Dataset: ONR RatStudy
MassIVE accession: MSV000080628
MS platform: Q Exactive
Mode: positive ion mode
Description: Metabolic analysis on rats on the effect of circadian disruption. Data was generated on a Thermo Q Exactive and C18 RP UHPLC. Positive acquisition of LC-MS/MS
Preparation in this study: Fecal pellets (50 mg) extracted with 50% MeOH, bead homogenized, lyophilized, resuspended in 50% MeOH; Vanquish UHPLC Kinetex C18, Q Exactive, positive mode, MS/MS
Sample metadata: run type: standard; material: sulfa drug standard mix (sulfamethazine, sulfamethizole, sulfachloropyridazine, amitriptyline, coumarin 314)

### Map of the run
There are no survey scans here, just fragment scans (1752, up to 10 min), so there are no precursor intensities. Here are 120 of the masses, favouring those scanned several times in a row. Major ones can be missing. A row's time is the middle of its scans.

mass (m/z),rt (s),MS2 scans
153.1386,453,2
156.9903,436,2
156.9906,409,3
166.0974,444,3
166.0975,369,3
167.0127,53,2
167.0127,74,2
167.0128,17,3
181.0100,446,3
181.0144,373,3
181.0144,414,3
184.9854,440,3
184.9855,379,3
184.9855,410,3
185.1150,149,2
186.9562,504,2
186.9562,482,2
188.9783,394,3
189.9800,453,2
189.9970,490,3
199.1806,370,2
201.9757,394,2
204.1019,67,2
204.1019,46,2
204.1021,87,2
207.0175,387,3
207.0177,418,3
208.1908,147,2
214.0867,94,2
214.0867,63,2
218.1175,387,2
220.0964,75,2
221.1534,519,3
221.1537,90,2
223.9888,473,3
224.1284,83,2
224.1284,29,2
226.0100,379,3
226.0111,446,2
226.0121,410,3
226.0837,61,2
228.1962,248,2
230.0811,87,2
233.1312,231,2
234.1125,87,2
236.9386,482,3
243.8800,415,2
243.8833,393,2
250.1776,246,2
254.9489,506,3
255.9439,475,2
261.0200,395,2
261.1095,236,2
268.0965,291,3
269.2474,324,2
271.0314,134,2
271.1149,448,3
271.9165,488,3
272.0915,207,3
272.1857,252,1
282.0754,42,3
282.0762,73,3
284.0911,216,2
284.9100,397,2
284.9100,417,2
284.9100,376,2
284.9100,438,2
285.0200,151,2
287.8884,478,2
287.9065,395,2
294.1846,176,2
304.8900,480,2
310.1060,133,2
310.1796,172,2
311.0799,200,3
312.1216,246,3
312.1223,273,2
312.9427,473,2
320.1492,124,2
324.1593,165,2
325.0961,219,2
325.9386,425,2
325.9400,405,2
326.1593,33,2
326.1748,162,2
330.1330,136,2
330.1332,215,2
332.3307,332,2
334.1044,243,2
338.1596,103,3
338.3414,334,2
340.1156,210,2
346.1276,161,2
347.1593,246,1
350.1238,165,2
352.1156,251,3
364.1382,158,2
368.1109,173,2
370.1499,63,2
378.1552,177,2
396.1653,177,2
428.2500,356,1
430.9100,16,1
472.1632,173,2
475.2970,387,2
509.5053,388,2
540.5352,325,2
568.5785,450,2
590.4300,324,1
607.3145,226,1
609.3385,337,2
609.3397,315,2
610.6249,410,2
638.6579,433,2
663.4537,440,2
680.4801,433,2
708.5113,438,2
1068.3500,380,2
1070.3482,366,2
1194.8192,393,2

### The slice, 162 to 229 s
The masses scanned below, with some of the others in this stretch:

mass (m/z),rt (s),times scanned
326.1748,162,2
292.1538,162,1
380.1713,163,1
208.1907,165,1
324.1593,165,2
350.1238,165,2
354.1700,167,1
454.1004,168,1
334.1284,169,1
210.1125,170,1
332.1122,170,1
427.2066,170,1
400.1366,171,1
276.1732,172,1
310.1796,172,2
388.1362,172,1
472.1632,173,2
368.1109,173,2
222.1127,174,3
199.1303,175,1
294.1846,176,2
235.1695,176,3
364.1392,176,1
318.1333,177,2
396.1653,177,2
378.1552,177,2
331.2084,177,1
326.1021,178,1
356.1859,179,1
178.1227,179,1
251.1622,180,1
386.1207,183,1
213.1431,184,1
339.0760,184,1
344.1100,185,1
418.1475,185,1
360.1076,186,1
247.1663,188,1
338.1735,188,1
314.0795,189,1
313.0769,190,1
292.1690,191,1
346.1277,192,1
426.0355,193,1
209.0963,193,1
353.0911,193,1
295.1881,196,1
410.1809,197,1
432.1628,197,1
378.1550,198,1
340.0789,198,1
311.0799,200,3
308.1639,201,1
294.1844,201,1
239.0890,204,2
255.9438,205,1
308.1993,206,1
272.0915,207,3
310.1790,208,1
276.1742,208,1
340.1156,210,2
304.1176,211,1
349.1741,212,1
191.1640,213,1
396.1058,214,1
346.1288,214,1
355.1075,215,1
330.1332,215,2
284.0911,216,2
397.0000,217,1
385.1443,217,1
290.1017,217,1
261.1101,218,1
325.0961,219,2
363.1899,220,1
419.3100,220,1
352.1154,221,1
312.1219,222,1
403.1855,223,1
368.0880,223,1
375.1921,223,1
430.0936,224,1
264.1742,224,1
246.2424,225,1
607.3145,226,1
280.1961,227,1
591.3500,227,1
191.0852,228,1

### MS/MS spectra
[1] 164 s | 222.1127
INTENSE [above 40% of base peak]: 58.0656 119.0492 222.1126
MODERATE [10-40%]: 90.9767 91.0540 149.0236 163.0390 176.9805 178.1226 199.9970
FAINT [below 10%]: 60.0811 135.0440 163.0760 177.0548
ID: Ion formula C12H16NO3+; adduct and structure open.
Candidates for C12H16NO3 [M]+, with the chance of each: C[N+](C)(C)CC(=O)c1ccc(C(=O)O)cc1 (in silico) (0.09) | C[N+](C)(C)C(C(=O)O)C(=O)c1ccccc1 (in silico) (0.07) | other (0.84)
Peak formulas, by exact mass: 58.0656 = C3H8N+ | 60.0811 = C3H10N+ | 91.0540 = C7H7+ | 119.0492 = C8H7O+ | 135.0440 = C8H7O2+ loss of C4H9NO | 149.0236 = C8H5O3+ loss of C4H11N | 163.0390 = C9H7O3+ loss of C3H9N | 163.0760 = C10H11O2+ loss of C2H5NO | 177.0548 = C10H9O3+ loss of C2H7N | 178.1226 = C11H16NO+ loss of CO2 | 222.1126 = C12H16NO3+ precursor

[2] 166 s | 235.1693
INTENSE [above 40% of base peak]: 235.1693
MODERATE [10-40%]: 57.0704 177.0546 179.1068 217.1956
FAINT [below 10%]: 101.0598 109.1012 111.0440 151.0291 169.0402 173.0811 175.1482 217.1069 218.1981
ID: C15H23O2+; most likely C15H22O2 as [M+H]+. No structure assigned.
Candidates for C15H22O2 [M+H]+, with the chance of each: 3,5-Ditert-butyl-4-hydroxybenzaldehyde, CC(C)(C)c1cc(C=O)cc(C(C)(C)C)c1O (0.25) | 3,5-Di-tert-butylsalicylaldehyde, CC(C)(C)c1cc(C=O)c(O)c(C(C)(C)C)c1 (0.21) | 3,5-Di-tert-butylbenzoic acid, CC(C)(C)c1cc(C(=O)O)cc(C(C)(C)C)c1 (0.03) | other (0.51)
Peak formulas, by exact mass: 57.0704 = C4H9+ | 101.0598 = C5H9O2+ | 109.1012 = C8H13+ | 111.0440 = C6H7O2+ | 175.1482 = C13H19+ loss of C2H4O2 | 179.1068 = C11H15O2+ loss of C4H8 | 235.1693 = C15H23O2+ precursor

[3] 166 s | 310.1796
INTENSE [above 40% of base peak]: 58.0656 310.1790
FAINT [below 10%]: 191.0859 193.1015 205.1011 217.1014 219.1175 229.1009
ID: Ion formula C20H24NO2+; adduct and structure open.
Peak formulas, by exact mass: 58.0656 = C3H8N+ | 191.0859 = C15H11+ | 205.1011 = C16H13+ | 310.1790 = C20H24NO2+ precursor

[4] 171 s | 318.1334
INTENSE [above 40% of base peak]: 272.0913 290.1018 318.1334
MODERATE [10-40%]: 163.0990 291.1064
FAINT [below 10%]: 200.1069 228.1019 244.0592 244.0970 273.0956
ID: C17H20NO5+; most likely C17H19NO5 as [M+H]+. No structure assigned.
Peak formulas, by exact mass: 163.0990 = C10H13NO+• | 228.1019 = C14H14NO2+ loss of C3H6O3 | 272.0913 = C15H14NO4+ loss of C2H6O | 290.1018 = C15H16NO5+ loss of C2H4 | 318.1334 = C17H20NO5+ precursor

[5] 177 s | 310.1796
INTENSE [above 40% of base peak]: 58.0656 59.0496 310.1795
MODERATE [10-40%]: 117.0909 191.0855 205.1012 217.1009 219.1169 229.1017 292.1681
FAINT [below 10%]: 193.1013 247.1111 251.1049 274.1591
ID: Ion formula C20H24NO2+; adduct and structure open.
Peak formulas, by exact mass: 58.0656 = C3H8N+ | 59.0496 = C3H7O+ | 117.0909 = C6H13O2+ | 191.0855 = C15H11+ | 193.1013 = C15H13+ | 205.1012 = C16H13+ | 217.1009 = C17H13+ | 219.1169 = C17H15+ loss of C3H9NO2 | 229.1017 = C18H13+ | 292.1681 = C20H22NO+ loss of H2O | 310.1795 = C20H24NO2+ precursor

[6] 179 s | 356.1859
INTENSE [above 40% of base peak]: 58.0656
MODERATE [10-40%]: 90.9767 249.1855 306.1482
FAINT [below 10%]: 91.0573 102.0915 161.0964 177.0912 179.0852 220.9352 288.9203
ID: Formula only (level 4): ion C21H26NO4+; adduct uncertain.
Peak formulas, by exact mass: 58.0656 = C3H8N+ | 102.0915 = C5H12NO+ | 161.0964 = C11H13O+ | 306.1482 = C20H20NO2+

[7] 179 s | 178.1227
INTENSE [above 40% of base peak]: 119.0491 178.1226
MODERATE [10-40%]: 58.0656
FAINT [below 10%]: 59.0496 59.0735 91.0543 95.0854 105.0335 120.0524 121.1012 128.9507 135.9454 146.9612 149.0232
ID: Ion formula C11H16NO+; adduct and structure open.
Candidates for C11H16NO [M]+, with the chance of each: (3-formylphenyl)methyl-trimethylazanium, C[N+](C)(C)Cc1cccc(C=O)c1 (0.31) | (2-formylphenyl)methyl-trimethylazanium, C[N+](C)(C)Cc1ccccc1C=O (0.27) | trimethyl(phenacyl)azanium, C[N+](C)(C)CC(=O)c1ccccc1 (0.16) | (4-formylphenyl)methyl-trimethylazanium, C[N+](C)(C)Cc1ccc(C=O)cc1 (0.04) | other (0.22)
Peak formulas, by exact mass: 58.0656 = C3H8N+ | 59.0496 = C3H7O+ | 91.0543 = C7H7+ loss of C4H9NO | 119.0491 = C8H7O+ loss of C3H9N | 178.1226 = C11H16NO+ precursor

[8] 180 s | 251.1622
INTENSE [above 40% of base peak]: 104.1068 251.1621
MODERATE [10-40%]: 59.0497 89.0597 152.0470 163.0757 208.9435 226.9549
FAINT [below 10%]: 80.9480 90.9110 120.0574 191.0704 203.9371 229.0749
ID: By mass alone: 104.1068 C5H14NO+, 89.0597 C4H9O2+, 59.0497 C3H7O+. Commonly read as 104.1068 (choline), 89.0597 (polyethylene glycol unit), though other structures fit.

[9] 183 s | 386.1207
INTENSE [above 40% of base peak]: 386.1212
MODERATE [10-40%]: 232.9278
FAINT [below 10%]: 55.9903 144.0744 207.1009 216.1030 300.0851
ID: Best ion formula, uncertain: C18H21NNaO7+. This ion alone may not settle the call.

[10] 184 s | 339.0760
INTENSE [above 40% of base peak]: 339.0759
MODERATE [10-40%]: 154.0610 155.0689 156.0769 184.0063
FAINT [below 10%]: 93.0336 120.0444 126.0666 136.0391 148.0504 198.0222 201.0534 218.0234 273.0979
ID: C13H15N4O5S+; most likely C13H14N4O5S as [M+H]+. No structure assigned. Likely class: Benzene and substituted derivatives.
Candidates for C13H14N4O5S [M+H]+, with the chance of each: COc1cc(NS(=O)(=O)c2ccc(NC=O)cc2)nc(OC)n1 (0.49) | COc1cc(OC)nc(NS(=O)(=O)c2ccc(NC=O)cc2)n1 (in silico) (0.06) | other (0.45)
Peak formulas, by exact mass: 93.0336 = C6H5O+ | 120.0444 = C7H6NO+ | 126.0666 = C5H8N3O+ | 136.0391 = C7H6NO2+ | 148.0504 = C7H6N3O+ | 154.0610 = C6H8N3O2+ | 155.0689 = C6H9N3O2+• | 156.0769 = C6H10N3O2+ | 184.0063 = C7H6NO3S+ | 198.0222 = C8H8NO3S+ | 218.0234 = C6H8N3O4S+ | 273.0979 = C13H13N4O3+ loss of H2O2S | 339.0759 = C13H15N4O5S+ precursor

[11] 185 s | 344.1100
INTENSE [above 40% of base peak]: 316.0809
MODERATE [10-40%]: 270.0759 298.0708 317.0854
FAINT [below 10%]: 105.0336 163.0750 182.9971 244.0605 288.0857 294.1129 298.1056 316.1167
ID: C18H18NO6+; most likely C18H17NO6 as [M+H]+. No structure assigned.
Peak formulas, by exact mass: 270.0759 = C15H12NO4+ loss of C3H6O2 | 298.0708 = C16H12NO5+ loss of C2H6O | 316.0809 = C16H14NO6+ loss of C2H4 | 316.1167 = C17H18NO5+ loss of CO

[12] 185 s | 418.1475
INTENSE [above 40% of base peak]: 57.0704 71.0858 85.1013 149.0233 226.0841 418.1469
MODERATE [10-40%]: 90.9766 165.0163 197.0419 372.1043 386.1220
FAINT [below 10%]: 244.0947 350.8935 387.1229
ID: Ion formula C19H25NNaO8+; adduct and structure open. This ion alone may not settle the call.
Peak formulas, by exact mass: 57.0704 = C4H9+ | 71.0858 = C5H11+ | 85.1013 = C6H13+ | 149.0233 = C8H5O3+ | 165.0163 = C6H6NaO4+ | 197.0419 = C7H10NaO5+ | 226.0841 = C12H13NNaO2+ | 244.0947 = C12H15NNaO3+ | 372.1043 = C17H19NNaO7+ loss of C2H6O | 386.1220 = C18H21NNaO7+ loss of CH4O | 418.1469 = C19H25NNaO8+ precursor

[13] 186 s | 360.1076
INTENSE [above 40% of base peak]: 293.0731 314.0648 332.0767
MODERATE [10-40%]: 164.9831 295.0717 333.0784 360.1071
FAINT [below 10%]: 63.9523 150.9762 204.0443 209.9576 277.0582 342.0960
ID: C18H18NO7+; most likely C18H17NO7 as [M+H]+. No structure assigned. A better scan would help confirm this.
Peak formulas, by exact mass: 314.0648 = C16H12NO6+ loss of C2H6O | 332.0767 = C16H14NO7+ loss of C2H4 | 342.0960 = C18H16NO6+ loss of H2O | 360.1071 = C18H18NO7+ precursor

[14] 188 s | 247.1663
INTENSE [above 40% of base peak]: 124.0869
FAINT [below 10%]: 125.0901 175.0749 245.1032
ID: Best ion formula, uncertain: C12H19N6+. This spectrum alone may not be enough to confirm it.
Peak formulas, by exact mass: 124.0869 = C6H10N3+

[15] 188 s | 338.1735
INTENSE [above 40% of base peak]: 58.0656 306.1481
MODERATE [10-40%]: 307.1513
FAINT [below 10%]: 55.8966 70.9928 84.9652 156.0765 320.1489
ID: C21H24NO3+; most likely C21H23NO3 as [M+H]+. No structure assigned.
Peak formulas, by exact mass: 58.0656 = C3H8N+ | 306.1481 = C20H20NO2+ loss of CH4O

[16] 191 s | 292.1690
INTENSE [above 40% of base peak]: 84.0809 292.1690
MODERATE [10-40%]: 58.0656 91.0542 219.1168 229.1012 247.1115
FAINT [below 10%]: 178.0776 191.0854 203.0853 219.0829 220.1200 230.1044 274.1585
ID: C20H22NO+; most likely C20H21NO as [M+H]+. No structure assigned.
Candidates for C20H21NO [M+H]+, with the chance of each: CN(C)CCC=C1c2ccccc2C2OC2c2ccccc21 (0.24) | CN(C)CCC=C1c2ccccc2CC(=O)c2ccccc21 (in silico) (0.14) | other (0.62)
Peak formulas, by exact mass: 58.0656 = C3H8N+ | 84.0809 = C5H10N+ | 91.0542 = C7H7+ | 178.0776 = C14H10+• | 191.0854 = C15H11+ | 203.0853 = C16H11+ loss of C4H11NO | 219.1168 = C17H15+ loss of C3H7NO | 229.1012 = C18H13+ | 247.1115 = C18H15O+ loss of C2H7N | 274.1585 = C20H20N+ loss of H2O | 292.1690 = C20H22NO+ precursor

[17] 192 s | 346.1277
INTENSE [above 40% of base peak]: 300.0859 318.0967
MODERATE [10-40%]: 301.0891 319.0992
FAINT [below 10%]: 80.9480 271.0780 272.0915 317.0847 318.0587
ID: C18H20NO6+; most likely C18H19NO6 as [M+H]+. No structure assigned.
Peak formulas, by exact mass: 300.0859 = C16H14NO5+ loss of C2H6O | 318.0967 = C16H16NO6+ loss of C2H4

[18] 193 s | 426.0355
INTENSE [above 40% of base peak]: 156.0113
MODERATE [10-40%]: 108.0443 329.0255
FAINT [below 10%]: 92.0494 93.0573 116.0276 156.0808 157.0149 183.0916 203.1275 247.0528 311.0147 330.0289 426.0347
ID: C15H16N5O4S3+; most likely C15H15N5O4S3 as [M+H]+. No structure assigned. Likely class: Benzene and substituted derivatives.
Candidates for C15H15N5O4S3 [M+H]+, with the chance of each: Cc1nnc(NS(=O)(=O)c2ccc(NS(=O)(=O)c3ccc(N)cc3)cc2)s1 (in silico) (0.22) | other (0.78)
Peak formulas, by exact mass: 108.0443 = C6H6NO+ | 116.0276 = C3H6N3S+ | 156.0113 = C6H6NO2S+ | 156.0808 = C11H10N+ | 247.0528 = C12H11N2O2S+ | 329.0255 = C10H11N5O4S2+• | 426.0347 = C15H16N5O4S3+ precursor

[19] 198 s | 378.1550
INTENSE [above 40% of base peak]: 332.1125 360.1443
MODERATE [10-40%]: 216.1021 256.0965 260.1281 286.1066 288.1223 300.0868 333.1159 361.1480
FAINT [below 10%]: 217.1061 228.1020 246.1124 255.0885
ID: C19H24NO7+; most likely C19H23NO7 as [M+H]+. No structure assigned.
Peak formulas, by exact mass: 216.1021 = C13H14NO2+ | 228.1020 = C14H14NO2+ | 246.1124 = C14H16NO3+ | 256.0965 = C15H14NO3+ | 260.1281 = C15H18NO3+ | 286.1066 = C16H16NO4+ loss of C3H8O3 | 288.1223 = C16H18NO4+ loss of C3H6O3 | 300.0868 = C16H14NO5+ | 332.1125 = C17H18NO6+ loss of C2H6O | 360.1443 = C19H22NO6+ loss of H2O

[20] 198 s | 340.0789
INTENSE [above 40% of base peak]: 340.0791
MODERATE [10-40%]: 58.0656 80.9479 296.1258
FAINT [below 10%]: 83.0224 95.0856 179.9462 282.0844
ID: By mass alone: 95.0856 C7H11+, 58.0656 C3H8N+.

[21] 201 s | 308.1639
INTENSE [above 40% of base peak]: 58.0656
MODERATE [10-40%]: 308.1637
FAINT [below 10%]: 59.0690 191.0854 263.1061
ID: Ion formula C20H22NO2+; adduct and structure open.
Peak formulas, by exact mass: 58.0656 = C3H8N+ | 191.0854 = C15H11+ | 308.1637 = C20H22NO2+ precursor

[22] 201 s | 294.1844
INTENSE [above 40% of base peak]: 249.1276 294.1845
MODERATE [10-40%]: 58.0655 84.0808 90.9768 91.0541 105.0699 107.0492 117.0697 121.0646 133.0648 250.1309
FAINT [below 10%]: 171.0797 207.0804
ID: C20H24NO+; most likely C20H23NO as [M+H]+. No structure assigned.
Candidates for C20H23NO [M+H]+, with the chance of each: CN(C)CCC=C1c2ccccc2CCc2cc(O)ccc21 (0.22) | CN(C)CCC=C1c2ccccc2CCc2ccc(O)cc21 (0.10) | CN(C)CCC=C1c2ccccc2CCc2c(O)cccc21 (in silico) (0.03) | other (0.65)
Peak formulas, by exact mass: 58.0655 = C3H8N+ | 84.0808 = C5H10N+ | 91.0541 = C7H7+ | 105.0699 = C8H9+ | 107.0492 = C7H7O+ | 117.0697 = C9H9+ | 121.0646 = C8H9O+ | 133.0648 = C9H9O+ | 171.0797 = C12H11O+ | 207.0804 = C15H11O+ loss of C5H13N | 249.1276 = C18H17O+ loss of C2H7N | 294.1845 = C20H24NO+ precursor

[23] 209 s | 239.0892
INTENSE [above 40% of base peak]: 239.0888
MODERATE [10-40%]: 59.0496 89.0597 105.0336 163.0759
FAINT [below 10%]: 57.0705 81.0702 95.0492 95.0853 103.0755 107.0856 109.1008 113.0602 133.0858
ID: Ion formula C10H16NaO5+; adduct and structure open. This ion alone may not settle the call.
Peak formulas, by exact mass: 57.0705 = C4H9+ | 59.0496 = C3H7O+ | 81.0702 = C6H9+ | 89.0597 = C4H9O2+ | 95.0492 = C6H7O+ | 95.0853 = C7H11+ | 103.0755 = C5H11O2+ | 105.0336 = C7H5O+ | 107.0856 = C8H11+ | 109.1008 = C8H13+ | 113.0602 = C6H9O2+ | 133.0858 = C6H13O3+ | 163.0759 = C10H11O2+ | 239.0888 = C10H16NaO5+ precursor

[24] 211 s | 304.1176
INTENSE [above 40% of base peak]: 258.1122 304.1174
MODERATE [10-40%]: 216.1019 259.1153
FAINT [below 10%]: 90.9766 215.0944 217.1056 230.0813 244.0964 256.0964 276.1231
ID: Ion formula C16H18NO5+; adduct and structure open.
Peak formulas, by exact mass: 216.1019 = C13H14NO2+ loss of C3H4O3 | 244.0964 = C14H14NO3+ loss of C2H4O2 | 256.0964 = C15H14NO3+ loss of CH4O2 | 258.1122 = C15H16NO3+ loss of CH2O2 | 304.1174 = C16H18NO5+ precursor

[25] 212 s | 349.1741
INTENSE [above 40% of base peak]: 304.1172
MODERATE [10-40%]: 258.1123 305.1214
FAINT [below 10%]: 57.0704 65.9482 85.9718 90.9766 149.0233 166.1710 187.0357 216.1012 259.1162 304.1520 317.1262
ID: Precursor loses C2H7N to 304.1172, C3H9NO2 to 258.1123.

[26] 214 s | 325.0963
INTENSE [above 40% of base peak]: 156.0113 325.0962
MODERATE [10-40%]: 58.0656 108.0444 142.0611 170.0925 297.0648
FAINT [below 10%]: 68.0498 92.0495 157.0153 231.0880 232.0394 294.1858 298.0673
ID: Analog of sulfacytine (CCn1ccc(NS(=O)(=O)c2ccc(N)cc2)nc1=O); mass difference +30.0106, +CH2O. 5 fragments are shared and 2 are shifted. Formula C13H16N4O4S, [M+H]+. Treat the relationship as a lead only.
Peak formulas, by exact mass: 68.0498 = C4H6N+ | 92.0495 = C6H6N+ | 108.0444 = C6H6NO+ | 142.0611 = C5H8N3O2+ | 156.0113 = C6H6NO2S+ | 170.0925 = C7H12N3O2+ | 325.0962 = C13H17N4O4S+ precursor

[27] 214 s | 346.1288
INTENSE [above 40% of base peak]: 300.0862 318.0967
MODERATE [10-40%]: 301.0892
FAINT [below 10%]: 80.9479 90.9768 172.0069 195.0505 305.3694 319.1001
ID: C18H20NO6+; most likely C18H19NO6 as [M+H]+. No structure assigned.
Peak formulas, by exact mass: 300.0862 = C16H14NO5+ loss of C2H6O | 318.0967 = C16H16NO6+ loss of C2H4

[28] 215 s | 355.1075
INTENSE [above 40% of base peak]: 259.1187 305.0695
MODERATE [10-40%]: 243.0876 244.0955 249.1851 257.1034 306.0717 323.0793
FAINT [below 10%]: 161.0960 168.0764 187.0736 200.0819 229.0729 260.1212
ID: C14H19N4O5S+; most likely C14H18N4O5S as [M+H]+. No structure assigned.
Peak formulas, by exact mass: 161.0960 = C11H13O+ | 168.0764 = C7H10N3O2+ | 200.0819 = C11H10N3O+ | 243.0876 = C12H11N4O2+ | 244.0955 = C12H12N4O2+• | 257.1034 = C13H13N4O2+ | 259.1187 = C13H15N4O2+ loss of CH4O3S | 305.0695 = C13H13N4O3S+ | 323.0793 = C13H15N4O4S+ loss of CH4O

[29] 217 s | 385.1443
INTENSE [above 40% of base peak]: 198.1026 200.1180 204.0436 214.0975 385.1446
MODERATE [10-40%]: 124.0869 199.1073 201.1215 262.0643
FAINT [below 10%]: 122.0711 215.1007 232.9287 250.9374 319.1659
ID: C18H21N6O2S+; most likely C18H20N6O2S as [M+H]+. No structure assigned.
Candidates for C18H20N6O2S [M+H]+, with the chance of each: Cc1cc(C)nc(Nc2ccc(S(=O)(=O)Nc3nc(C)cc(C)n3)cc2)n1 (in silico) (0.23) | other (0.77)
Peak formulas, by exact mass: 124.0869 = C6H10N3+ | 200.1180 = C12H14N3+ | 214.0975 = C12H12N3O+ | 262.0643 = C12H12N3O2S+ | 319.1659 = C18H19N6+ loss of H2O2S | 385.1446 = C18H21N6O2S+ precursor

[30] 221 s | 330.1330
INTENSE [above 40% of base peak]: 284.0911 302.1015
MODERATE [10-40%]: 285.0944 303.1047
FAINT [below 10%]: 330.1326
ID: C18H20NO5+; most likely C18H19NO5 as [M+H]+. No structure assigned.
Peak formulas, by exact mass: 284.0911 = C16H14NO4+ loss of C2H6O | 302.1015 = C16H16NO5+ loss of C2H4 | 330.1326 = C18H20NO5+ precursor

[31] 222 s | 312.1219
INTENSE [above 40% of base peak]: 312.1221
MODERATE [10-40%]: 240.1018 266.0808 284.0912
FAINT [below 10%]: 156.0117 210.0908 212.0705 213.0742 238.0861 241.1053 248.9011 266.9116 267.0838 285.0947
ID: C18H18NO4+; most likely C18H17NO4 as [M+H]+. No structure assigned.
Peak formulas, by exact mass: 210.0908 = C14H12NO+ | 212.0705 = C13H10NO2+ | 240.1018 = C15H14NO2+ loss of C3H4O2 | 266.0808 = C16H12NO3+ loss of C2H6O | 284.0912 = C16H14NO4+ loss of C2H4 | 312.1221 = C18H18NO4+ precursor

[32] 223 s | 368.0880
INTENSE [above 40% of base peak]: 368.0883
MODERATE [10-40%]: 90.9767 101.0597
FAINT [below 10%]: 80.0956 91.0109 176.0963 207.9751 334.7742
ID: Level 4: C16H15F2N3O3S | [M+H]+.
Peak formulas, by exact mass: 91.0109 = C2HF2N2+ | 101.0597 = C5H9O2+ | 368.0883 = C16H16F2N3O3S+ precursor

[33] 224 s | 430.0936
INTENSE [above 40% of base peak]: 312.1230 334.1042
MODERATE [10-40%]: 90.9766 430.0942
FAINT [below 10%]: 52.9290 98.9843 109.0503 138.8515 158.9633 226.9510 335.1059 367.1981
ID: Best ion formula, uncertain: C19H21NNaO7S+.
Peak formulas, by exact mass: 109.0503 = C3H9O4+ | 334.1042 = C18H17NNaO4+ loss of CH4O3S | 430.0942 = C19H21NNaO7S+ precursor

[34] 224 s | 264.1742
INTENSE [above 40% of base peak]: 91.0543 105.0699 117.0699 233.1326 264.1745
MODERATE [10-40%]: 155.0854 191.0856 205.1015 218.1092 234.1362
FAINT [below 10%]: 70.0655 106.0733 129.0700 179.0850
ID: Ion formula C19H22N+; adduct and structure open.
Peak formulas, by exact mass: 70.0655 = C4H8N+ | 91.0543 = C7H7+ | 105.0699 = C8H9+ | 117.0699 = C9H9+ | 129.0700 = C10H9+ | 155.0854 = C12H11+ | 179.0850 = C14H11+ loss of C5H11N | 191.0856 = C15H11+ loss of C4H11N | 205.1015 = C16H13+ loss of C3H9N | 218.1092 = C17H14+• | 233.1326 = C18H17+ loss of CH5N | 264.1745 = C19H22N+ precursor

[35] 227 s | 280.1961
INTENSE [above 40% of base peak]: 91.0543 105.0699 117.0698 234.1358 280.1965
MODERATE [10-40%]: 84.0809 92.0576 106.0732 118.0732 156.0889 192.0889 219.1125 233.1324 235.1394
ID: Unassigned.

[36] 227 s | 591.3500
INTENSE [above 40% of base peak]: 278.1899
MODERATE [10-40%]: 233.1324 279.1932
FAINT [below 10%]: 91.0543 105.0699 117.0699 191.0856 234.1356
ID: By mass alone: 117.0699 C9H9+, 105.0699 C8H9+, 91.0543 C7H7+.

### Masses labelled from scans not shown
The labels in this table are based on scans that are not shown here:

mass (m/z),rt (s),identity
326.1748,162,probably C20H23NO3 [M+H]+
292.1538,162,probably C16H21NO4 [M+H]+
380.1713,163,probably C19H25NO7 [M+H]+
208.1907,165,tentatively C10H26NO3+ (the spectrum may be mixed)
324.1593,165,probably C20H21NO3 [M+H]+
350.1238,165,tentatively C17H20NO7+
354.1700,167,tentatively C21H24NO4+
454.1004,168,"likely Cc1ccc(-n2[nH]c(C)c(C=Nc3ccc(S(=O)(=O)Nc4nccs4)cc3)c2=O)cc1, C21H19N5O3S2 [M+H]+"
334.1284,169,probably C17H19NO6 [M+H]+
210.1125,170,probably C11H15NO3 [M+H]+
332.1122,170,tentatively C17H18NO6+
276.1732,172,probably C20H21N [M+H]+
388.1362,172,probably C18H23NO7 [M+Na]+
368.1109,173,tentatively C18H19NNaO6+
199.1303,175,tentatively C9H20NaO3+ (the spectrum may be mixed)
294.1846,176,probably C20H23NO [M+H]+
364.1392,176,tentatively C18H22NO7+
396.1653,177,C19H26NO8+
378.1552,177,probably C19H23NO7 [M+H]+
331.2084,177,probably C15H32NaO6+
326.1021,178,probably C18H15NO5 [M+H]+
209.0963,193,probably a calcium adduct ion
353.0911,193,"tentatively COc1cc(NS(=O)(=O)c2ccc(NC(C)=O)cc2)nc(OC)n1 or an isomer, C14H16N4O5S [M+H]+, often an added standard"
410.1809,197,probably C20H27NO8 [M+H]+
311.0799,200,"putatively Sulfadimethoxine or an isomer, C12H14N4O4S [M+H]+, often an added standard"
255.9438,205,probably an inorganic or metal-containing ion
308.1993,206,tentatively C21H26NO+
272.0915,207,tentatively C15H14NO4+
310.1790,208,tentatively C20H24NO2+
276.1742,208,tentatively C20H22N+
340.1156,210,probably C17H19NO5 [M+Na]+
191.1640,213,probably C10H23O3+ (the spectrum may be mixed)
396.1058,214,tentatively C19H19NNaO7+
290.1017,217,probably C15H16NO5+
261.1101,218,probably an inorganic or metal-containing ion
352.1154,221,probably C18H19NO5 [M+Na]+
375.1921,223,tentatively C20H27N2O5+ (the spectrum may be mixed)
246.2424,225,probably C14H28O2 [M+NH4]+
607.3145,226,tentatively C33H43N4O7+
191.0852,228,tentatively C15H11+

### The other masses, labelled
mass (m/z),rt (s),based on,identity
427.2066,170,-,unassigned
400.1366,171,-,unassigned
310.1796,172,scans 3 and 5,C20H24NO2+
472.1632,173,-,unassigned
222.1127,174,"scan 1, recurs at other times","C12H16NO3+ (perhaps background, or a peak's tail)"
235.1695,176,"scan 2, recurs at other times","probably C15H22O2 [M+H]+ (perhaps background, or a peak's tail)"
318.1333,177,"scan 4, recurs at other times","probably C17H19NO5 [M+H]+ (perhaps background, or a peak's tail)"
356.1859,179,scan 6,C21H26NO4+
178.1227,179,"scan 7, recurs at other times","C11H16NO+ (perhaps background, or a peak's tail)"
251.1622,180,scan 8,unassigned
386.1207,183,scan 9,tentatively C18H21NNaO7+
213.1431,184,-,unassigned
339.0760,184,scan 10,probably C13H14N4O5S [M+H]+
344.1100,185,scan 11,probably C18H17NO6 [M+H]+
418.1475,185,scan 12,probably C19H25NNaO8+
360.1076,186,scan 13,probably C18H17NO7 [M+H]+
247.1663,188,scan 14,tentatively C12H19N6+
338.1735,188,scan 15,probably C21H23NO3 [M+H]+
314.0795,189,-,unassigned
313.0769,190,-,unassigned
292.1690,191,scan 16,probably C20H21NO [M+H]+
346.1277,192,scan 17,probably C18H19NO6 [M+H]+
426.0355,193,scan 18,probably C15H15N5O4S3 [M+H]+
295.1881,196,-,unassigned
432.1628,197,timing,probably [M+Na]+ of the molecule that gives 410.1809 (C20H27NO8)
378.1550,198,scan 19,probably C19H23NO7 [M+H]+
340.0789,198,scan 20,unassigned
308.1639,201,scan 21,C20H22NO2+
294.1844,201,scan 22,probably C20H23NO [M+H]+
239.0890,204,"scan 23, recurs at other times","probably C10H16NaO5+ (perhaps background, or a peak's tail)"
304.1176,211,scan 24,C16H18NO5+
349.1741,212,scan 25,unassigned
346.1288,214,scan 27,probably C18H19NO6 [M+H]+
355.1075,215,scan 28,probably C14H18N4O5S [M+H]+
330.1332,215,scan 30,probably C18H19NO5 [M+H]+
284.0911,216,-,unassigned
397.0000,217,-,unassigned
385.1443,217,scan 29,probably C18H20N6O2S [M+H]+
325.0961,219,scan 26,probably C13H16N4O4S [M+H]+
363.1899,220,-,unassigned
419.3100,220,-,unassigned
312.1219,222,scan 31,probably C18H17NO4 [M+H]+
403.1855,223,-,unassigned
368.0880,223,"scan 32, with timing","probably C16H15F2N3O3S [M+H]+, though it may just be [M+K]+ of the molecule that gives 352.1154 (C18H19NO5)"
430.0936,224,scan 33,tentatively C19H21NNaO7S+
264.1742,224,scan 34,C19H22N+
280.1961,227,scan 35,unassigned
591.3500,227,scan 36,unassigned

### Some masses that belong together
- At 197 s, 2 masses probably come from one molecule, C20H27NO8: 410.1809 [M+H]+ and 432.1628 [M+Na]+.